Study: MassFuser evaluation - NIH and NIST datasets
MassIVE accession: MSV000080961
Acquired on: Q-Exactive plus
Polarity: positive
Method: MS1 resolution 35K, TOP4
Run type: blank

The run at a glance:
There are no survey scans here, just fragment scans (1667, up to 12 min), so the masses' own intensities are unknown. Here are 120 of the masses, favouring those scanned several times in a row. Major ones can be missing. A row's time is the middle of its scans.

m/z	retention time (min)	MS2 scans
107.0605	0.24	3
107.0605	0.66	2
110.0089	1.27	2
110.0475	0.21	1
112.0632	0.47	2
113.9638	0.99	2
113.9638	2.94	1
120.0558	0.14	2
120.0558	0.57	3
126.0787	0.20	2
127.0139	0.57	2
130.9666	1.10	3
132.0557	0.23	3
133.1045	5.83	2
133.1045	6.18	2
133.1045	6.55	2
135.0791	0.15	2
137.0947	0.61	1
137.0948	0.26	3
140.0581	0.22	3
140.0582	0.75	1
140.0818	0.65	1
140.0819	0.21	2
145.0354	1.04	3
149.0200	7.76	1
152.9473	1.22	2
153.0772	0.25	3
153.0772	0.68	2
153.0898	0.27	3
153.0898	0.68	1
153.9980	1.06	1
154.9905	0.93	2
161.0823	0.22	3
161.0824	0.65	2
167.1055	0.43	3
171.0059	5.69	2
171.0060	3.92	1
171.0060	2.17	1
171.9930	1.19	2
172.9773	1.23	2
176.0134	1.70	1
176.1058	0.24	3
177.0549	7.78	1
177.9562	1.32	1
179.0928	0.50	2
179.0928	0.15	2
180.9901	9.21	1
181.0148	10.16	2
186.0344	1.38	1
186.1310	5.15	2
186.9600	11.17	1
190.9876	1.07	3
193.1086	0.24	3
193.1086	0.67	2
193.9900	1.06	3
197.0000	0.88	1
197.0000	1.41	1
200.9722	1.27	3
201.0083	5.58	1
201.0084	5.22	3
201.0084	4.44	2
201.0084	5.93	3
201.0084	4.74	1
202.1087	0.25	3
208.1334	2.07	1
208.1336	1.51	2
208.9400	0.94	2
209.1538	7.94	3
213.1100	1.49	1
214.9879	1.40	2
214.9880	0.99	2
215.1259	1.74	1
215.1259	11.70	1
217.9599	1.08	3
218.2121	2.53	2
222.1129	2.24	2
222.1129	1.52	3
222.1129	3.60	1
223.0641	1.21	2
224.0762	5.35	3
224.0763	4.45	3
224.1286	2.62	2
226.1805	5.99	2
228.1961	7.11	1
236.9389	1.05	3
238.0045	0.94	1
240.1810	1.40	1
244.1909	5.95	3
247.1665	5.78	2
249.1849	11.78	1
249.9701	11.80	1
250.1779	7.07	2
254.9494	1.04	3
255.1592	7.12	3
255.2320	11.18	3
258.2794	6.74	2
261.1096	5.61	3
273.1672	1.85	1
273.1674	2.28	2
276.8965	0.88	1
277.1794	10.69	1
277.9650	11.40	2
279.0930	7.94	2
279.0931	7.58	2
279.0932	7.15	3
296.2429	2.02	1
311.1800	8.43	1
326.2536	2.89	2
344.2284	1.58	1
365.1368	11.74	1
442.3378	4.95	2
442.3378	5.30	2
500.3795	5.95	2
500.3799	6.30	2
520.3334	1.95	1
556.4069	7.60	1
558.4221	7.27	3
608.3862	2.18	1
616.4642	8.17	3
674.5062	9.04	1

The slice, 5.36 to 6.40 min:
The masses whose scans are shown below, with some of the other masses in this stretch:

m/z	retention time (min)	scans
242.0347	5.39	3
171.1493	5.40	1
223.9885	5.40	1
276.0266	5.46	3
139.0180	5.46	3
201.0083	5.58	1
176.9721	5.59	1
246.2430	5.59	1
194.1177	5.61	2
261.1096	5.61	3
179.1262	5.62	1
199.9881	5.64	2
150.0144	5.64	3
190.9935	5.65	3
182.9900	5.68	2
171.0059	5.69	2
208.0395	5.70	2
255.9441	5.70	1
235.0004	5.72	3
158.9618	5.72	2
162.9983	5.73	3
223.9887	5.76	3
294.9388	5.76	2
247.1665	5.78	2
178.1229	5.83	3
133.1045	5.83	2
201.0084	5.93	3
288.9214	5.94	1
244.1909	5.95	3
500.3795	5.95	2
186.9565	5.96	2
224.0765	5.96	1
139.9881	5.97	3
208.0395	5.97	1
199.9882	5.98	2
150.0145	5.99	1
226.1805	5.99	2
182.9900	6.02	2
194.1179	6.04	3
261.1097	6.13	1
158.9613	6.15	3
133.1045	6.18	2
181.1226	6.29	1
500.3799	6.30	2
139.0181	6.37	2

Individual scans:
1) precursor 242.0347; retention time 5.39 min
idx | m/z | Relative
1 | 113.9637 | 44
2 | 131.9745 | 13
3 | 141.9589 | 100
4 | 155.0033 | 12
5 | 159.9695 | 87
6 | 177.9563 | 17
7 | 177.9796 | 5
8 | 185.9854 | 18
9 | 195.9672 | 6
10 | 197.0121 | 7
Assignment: Reads as inorganic or metal-containing ion. (p = 0.80)

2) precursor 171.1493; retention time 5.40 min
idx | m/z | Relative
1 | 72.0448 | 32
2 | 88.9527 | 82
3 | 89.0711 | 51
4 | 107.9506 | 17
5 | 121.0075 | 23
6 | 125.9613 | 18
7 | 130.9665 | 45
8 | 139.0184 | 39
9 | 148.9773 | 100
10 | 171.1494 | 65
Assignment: Tentative composition C9H19N2O+. Much of the strong signal is not assigned to this ion.

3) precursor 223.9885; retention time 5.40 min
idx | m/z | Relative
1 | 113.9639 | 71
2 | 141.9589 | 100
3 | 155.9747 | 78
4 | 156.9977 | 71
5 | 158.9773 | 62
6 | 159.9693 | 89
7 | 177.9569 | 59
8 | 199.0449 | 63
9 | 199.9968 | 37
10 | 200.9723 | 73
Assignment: Reads as inorganic or metal-containing ion. (p = 0.80)

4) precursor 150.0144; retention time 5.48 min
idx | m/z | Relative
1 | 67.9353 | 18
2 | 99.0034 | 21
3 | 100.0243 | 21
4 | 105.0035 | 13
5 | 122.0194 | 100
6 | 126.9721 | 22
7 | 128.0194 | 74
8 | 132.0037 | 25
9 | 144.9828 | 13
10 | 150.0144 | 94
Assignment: Precursor loses H2O to 132.0037, CO to 122.0194.

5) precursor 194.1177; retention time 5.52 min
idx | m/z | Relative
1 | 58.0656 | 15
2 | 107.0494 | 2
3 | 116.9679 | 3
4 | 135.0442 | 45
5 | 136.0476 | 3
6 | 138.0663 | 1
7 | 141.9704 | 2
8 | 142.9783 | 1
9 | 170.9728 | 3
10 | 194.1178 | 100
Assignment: Tentatively (4-carboxyphenyl)methyl-trimethylazanium, C[N+](C)(C)Cc1ccc(C(=O)O)cc1 (C11H16NO2, [M]+). (p = 0.56).
Fragment ions:
  58.0656: C3H8N+
  107.0494: C7H7O+ (C4H9NO lost)
  135.0442: C8H7O2+ (C3H9N lost)
  194.1178: C11H16NO2+ (precursor)
Chance of each structure for C11H16NO2 [M]+:
  56% (4-carboxyphenyl)methyl-trimethylazanium, C[N+](C)(C)Cc1ccc(C(=O)O)cc1
  6% (3-carboxyphenyl)methyl-trimethylazanium, C[N+](C)(C)Cc1cccc(C(=O)O)c1
  38% none of these

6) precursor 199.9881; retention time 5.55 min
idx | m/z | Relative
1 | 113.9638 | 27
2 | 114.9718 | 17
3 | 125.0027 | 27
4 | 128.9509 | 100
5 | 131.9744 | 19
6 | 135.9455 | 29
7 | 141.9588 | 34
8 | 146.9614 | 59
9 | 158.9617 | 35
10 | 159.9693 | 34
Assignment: Reads as inorganic or metal-containing ion. (p = 0.80)

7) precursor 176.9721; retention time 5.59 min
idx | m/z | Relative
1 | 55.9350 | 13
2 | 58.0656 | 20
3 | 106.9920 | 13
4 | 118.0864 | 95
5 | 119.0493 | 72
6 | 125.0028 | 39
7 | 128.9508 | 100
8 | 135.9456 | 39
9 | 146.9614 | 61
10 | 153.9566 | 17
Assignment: Likely iron adduct ion: FeC3H7NO4+. (p = 0.92)

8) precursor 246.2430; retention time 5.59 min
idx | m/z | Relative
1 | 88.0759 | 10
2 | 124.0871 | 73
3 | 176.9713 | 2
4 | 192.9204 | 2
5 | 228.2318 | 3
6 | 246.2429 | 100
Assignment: Tentative composition C14H32NO2+.

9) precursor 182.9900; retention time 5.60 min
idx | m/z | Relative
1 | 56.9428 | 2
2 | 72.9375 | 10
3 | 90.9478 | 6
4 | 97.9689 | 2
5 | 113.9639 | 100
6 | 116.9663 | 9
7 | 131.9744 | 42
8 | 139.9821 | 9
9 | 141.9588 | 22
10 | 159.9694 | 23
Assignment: Reads as inorganic or metal-containing ion. (p = 0.80)

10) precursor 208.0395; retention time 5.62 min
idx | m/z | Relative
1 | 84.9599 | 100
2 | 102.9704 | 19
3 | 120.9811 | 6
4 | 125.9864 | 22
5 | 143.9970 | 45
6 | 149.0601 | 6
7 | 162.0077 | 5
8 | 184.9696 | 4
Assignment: Likely calcium adduct ion: CaC7H10N3O2+. (p = 0.80)

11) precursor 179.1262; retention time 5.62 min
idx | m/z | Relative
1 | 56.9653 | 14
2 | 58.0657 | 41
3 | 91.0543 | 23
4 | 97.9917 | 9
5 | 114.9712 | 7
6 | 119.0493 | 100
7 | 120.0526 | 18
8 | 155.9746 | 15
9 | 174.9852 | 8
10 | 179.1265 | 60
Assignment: Unassigned.

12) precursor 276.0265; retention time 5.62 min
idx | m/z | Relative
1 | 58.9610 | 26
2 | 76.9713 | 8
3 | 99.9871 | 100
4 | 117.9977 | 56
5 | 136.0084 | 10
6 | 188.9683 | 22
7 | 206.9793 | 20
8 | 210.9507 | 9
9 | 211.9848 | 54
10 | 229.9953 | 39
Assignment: Reads as inorganic or metal-containing ion. (p = 0.80)

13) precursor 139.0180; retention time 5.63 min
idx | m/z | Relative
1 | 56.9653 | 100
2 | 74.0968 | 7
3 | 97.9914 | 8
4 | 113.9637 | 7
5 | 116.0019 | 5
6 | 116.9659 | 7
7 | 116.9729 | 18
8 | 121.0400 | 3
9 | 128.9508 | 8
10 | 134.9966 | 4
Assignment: Reads as inorganic or metal-containing ion. (p = 0.80)

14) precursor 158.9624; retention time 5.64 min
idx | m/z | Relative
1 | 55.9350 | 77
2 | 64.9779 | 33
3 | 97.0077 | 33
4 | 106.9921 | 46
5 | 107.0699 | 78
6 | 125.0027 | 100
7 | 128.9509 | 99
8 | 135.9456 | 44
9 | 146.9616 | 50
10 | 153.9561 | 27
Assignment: Reads as salt cluster ion. (p = 0.80)

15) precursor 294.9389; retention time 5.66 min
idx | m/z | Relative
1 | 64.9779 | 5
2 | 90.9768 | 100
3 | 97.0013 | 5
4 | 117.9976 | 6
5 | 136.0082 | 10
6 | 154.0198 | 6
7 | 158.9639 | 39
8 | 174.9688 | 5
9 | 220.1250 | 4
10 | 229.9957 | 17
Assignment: Reads as salt cluster ion. (p = 0.80)

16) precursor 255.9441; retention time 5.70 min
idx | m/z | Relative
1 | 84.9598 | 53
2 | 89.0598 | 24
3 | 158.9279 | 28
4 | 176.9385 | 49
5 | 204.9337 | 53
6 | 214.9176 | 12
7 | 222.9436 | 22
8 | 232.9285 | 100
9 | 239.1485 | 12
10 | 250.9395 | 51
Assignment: Reads as inorganic or metal-containing ion. (p = 0.80)

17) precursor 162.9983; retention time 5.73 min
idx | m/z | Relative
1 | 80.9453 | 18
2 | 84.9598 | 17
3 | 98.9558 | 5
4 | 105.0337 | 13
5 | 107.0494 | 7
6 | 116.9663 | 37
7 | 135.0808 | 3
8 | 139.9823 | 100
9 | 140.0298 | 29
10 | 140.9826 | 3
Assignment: Reads as inorganic or metal-containing ion. (p = 0.80)

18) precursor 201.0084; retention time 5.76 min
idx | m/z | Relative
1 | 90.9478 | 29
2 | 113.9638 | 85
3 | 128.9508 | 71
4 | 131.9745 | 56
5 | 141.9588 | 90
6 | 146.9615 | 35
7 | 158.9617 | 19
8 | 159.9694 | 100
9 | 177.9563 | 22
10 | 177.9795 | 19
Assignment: Reads as inorganic or metal-containing ion. (p = 0.80)

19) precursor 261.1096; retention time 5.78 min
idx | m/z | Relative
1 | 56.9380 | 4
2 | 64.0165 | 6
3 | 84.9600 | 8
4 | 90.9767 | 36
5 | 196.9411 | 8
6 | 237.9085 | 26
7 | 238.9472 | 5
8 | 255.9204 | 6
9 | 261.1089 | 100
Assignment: Reads as inorganic or metal-containing ion. (p = 0.80)

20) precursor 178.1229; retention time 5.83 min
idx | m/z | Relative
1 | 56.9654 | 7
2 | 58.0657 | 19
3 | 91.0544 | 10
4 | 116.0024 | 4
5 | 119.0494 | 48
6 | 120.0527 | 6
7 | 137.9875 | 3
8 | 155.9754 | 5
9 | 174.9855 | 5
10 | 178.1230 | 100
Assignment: Tentative composition C11H16NO+. This spectrum alone may not be enough to confirm it. (p = 0.72).
Fragment ions:
  58.0657: C3H8N+
  91.0544: C7H7+ (C4H9NO lost)
  119.0494: C8H7O+ (C3H9N lost)
  178.1230: C11H16NO+ (precursor)

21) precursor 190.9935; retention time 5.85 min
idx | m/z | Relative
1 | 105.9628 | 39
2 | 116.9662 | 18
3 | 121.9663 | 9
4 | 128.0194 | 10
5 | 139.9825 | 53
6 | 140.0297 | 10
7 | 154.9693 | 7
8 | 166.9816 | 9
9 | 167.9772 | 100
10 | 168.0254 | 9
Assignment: Reads as inorganic or metal-containing ion. (p = 0.80)

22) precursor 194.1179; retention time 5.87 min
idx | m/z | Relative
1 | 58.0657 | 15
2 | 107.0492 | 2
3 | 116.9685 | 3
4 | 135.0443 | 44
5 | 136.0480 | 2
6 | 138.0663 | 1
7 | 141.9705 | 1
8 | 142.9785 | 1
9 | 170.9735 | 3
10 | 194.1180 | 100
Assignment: Tentatively (4-carboxyphenyl)methyl-trimethylazanium, C[N+](C)(C)Cc1ccc(C(=O)O)cc1 (C11H16NO2, [M]+). (p = 0.57).
Fragment ions:
  58.0657: C3H8N+
  107.0492: C7H7O+ (C4H9NO lost)
  135.0443: C8H7O2+ (C3H9N lost)
  194.1180: C11H16NO2+ (precursor)
Chance of each structure for C11H16NO2 [M]+:
  57% (4-carboxyphenyl)methyl-trimethylazanium, C[N+](C)(C)Cc1ccc(C(=O)O)cc1
  6% (3-carboxyphenyl)methyl-trimethylazanium, C[N+](C)(C)Cc1cccc(C(=O)O)c1
  37% none of these

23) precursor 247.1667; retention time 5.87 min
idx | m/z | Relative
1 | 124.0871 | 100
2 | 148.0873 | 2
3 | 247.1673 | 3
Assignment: Tentative composition C12H19N6+. (p = 0.69).
Fragment ions:
  124.0871: C6H10N3+
  247.1673: C12H19N6+ (precursor)

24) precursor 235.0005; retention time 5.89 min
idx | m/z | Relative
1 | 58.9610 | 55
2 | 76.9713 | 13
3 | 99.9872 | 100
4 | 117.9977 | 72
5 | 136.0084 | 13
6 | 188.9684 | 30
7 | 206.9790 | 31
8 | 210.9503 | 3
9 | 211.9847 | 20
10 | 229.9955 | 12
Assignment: Reads as inorganic or metal-containing ion. (p = 0.80)

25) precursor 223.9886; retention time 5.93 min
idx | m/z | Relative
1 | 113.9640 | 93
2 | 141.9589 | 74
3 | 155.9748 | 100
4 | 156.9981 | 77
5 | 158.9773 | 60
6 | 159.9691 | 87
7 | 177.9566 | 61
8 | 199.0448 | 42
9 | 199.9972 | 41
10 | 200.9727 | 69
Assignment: Reads as inorganic or metal-containing ion. (p = 0.80)

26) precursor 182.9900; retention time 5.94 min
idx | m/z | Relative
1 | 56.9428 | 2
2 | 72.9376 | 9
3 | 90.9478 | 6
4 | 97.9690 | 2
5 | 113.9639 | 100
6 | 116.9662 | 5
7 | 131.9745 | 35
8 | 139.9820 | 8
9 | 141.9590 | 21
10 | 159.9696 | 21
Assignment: Reads as inorganic or metal-containing ion. (p = 0.80)

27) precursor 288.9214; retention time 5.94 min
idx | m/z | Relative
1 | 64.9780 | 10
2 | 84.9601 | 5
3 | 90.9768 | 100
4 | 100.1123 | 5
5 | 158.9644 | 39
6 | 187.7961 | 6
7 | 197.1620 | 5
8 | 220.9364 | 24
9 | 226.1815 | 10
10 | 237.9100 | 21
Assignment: Reads as inorganic or metal-containing ion. (p = 0.80)

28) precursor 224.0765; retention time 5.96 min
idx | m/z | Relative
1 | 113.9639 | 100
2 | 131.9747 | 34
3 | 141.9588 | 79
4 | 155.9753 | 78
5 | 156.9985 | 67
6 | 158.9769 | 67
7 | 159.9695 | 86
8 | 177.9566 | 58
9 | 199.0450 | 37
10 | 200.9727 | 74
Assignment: Not annotated.

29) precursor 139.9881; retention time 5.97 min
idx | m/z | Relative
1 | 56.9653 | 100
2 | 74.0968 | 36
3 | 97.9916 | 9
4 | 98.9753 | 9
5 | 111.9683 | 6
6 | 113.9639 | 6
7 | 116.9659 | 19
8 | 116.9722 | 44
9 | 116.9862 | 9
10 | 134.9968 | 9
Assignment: Reads as inorganic or metal-containing ion. (p = 0.80)

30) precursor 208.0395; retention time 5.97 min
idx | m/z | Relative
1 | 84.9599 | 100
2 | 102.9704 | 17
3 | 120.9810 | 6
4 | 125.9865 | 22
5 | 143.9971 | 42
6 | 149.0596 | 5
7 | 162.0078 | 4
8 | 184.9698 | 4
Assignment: Likely calcium adduct ion: CaC7H10N3O2+. (p = 0.80)

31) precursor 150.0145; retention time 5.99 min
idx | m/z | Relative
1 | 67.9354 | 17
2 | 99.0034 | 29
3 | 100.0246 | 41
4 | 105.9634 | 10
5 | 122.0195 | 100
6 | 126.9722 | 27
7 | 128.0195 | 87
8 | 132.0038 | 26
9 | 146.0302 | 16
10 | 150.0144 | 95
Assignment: Precursor loses H2O to 132.0038, CO to 122.0195.

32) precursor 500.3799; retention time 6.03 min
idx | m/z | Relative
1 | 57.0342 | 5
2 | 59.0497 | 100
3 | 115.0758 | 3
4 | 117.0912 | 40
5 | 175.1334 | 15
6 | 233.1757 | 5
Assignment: [M+NH4]+ of C24H50O9, probably PPG (8), CC(O)COC(C)COC(C)COC(C)COC(C)COC(C)COC(C)COC(C)CO. (p = 0.72). Likely class: Organooxygen compounds.
Fragment ions:
  57.0342: C3H5O+
  59.0497: C3H7O+
  117.0912: C6H13O2+
  175.1334: C9H19O3+
  233.1757: C12H25O4+
Chance of each structure for C24H50O9 [M+NH4]+:
  72% PPG (8), CC(O)COC(C)COC(C)COC(C)COC(C)COC(C)COC(C)COC(C)CO
  6% CC(O)COC(C)COC(C)COC(C)COCC(C)OCC(C)OCC(C)OCC(C)O
  22% none of these

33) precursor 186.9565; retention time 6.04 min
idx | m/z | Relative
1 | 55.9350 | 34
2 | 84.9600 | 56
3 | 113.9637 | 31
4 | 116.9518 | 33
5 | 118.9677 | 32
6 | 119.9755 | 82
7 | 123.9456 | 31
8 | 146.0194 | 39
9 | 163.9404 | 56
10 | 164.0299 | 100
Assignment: Reads as inorganic or metal-containing ion. (p = 0.80)

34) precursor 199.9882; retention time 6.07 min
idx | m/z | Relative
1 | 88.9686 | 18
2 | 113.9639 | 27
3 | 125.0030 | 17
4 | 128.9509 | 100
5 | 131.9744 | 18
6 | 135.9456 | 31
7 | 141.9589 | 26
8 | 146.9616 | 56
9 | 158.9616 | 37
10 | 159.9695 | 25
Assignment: Reads as inorganic or metal-containing ion. (p = 0.80)

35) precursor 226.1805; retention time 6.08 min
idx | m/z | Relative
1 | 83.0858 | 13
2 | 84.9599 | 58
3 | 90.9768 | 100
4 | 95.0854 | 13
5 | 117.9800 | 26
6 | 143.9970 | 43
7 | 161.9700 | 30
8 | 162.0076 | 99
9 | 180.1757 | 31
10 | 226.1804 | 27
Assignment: Composition C13H24NO2+; not identified further. This ion alone may not settle the call. Much of the strong signal is not assigned to this ion.

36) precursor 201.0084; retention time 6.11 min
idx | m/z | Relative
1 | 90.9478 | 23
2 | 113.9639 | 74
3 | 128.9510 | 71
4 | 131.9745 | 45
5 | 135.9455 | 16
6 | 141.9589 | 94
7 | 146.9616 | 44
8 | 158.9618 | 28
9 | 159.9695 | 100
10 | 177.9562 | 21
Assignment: Reads as inorganic or metal-containing ion. (p = 0.80)

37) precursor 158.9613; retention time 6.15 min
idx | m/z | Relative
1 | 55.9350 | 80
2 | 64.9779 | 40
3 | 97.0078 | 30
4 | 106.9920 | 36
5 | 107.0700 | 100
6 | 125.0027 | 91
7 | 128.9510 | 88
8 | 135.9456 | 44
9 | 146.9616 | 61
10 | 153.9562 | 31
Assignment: Reads as salt cluster ion. (p = 0.80)

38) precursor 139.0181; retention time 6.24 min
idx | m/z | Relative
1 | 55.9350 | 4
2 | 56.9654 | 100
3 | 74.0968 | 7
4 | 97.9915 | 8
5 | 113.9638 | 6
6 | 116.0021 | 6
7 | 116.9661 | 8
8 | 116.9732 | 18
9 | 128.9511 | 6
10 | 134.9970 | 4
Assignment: Reads as inorganic or metal-containing ion. (p = 0.80)

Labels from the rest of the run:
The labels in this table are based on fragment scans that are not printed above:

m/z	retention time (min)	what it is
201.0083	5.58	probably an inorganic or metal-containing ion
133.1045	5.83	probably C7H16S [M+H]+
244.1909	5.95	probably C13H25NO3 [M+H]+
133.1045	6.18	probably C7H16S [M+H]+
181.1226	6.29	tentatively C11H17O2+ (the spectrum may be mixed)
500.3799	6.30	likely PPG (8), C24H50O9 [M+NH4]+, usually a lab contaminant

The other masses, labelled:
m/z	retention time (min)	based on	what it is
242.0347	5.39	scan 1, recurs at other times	probably an inorganic or metal-containing ion (perhaps background, or a peak's tail)
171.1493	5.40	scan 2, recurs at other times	tentatively C9H19N2O+ (the spectrum may be mixed) (perhaps background, or a peak's tail)
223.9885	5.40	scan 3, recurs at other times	probably an inorganic or metal-containing ion (perhaps background, or a peak's tail)
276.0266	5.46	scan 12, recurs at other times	probably an inorganic or metal-containing ion (perhaps background, or a peak's tail)
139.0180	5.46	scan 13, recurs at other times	probably an inorganic or metal-containing ion (perhaps background, or a peak's tail)
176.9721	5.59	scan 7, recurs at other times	probably an iron adduct ion (perhaps background, or a peak's tail)
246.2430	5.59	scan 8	tentatively C14H32NO2+
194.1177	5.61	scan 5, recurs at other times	tentatively (4-carboxyphenyl)methyl-trimethylazanium, C11H16NO2 [M]+, usually a lab contaminant (perhaps background, or a peak's tail)
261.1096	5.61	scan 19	probably an inorganic or metal-containing ion
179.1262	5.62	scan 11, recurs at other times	not assigned (perhaps background, or a peak's tail)
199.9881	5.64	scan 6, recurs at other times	probably an inorganic or metal-containing ion (perhaps background, or a peak's tail)
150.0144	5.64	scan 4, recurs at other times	not assigned (perhaps background, or a peak's tail)
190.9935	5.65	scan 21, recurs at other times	probably an inorganic or metal-containing ion (perhaps background, or a peak's tail)
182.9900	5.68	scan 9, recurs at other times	probably an inorganic or metal-containing ion (perhaps background, or a peak's tail)
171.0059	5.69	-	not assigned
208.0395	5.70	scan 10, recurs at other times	probably a calcium adduct ion (perhaps background, or a peak's tail)
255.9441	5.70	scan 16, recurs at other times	probably an inorganic or metal-containing ion (perhaps background, or a peak's tail)
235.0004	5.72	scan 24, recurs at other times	probably an inorganic or metal-containing ion (perhaps background, or a peak's tail)
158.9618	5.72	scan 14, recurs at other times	probably a salt cluster ion (perhaps background, or a peak's tail)
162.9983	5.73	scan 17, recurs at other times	probably an inorganic or metal-containing ion (perhaps background, or a peak's tail)
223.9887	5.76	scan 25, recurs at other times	probably an inorganic or metal-containing ion (perhaps background, or a peak's tail)
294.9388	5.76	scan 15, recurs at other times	probably a salt cluster ion (perhaps background, or a peak's tail)
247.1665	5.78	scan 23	tentatively C12H19N6+
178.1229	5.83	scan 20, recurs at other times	tentatively C11H16NO+ (perhaps background, or a peak's tail)
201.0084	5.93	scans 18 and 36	probably an inorganic or metal-containing ion
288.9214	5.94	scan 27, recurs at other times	probably an inorganic or metal-containing ion (perhaps background, or a peak's tail)
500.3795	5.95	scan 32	likely PPG (8), C24H50O9 [M+NH4]+, usually a lab contaminant
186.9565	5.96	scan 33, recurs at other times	probably an inorganic or metal-containing ion (perhaps background, or a peak's tail)
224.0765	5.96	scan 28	not assigned
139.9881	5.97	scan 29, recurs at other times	probably an inorganic or metal-containing ion (perhaps background, or a peak's tail)
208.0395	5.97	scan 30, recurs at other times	probably a calcium adduct ion (perhaps background, or a peak's tail)
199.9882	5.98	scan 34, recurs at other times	probably an inorganic or metal-containing ion (perhaps background, or a peak's tail)
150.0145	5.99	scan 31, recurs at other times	not assigned (perhaps background, or a peak's tail)
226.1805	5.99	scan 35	probably C13H24NO2+ (the spectrum may be mixed)
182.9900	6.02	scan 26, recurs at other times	probably an inorganic or metal-containing ion (perhaps background, or a peak's tail)
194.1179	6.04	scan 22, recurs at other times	tentatively (4-carboxyphenyl)methyl-trimethylazanium, C11H16NO2 [M]+, usually a lab contaminant (perhaps background, or a peak's tail)
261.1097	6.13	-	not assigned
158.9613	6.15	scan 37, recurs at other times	probably a salt cluster ion (perhaps background, or a peak's tail)
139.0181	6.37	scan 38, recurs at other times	probably an inorganic or metal-containing ion (perhaps background, or a peak's tail)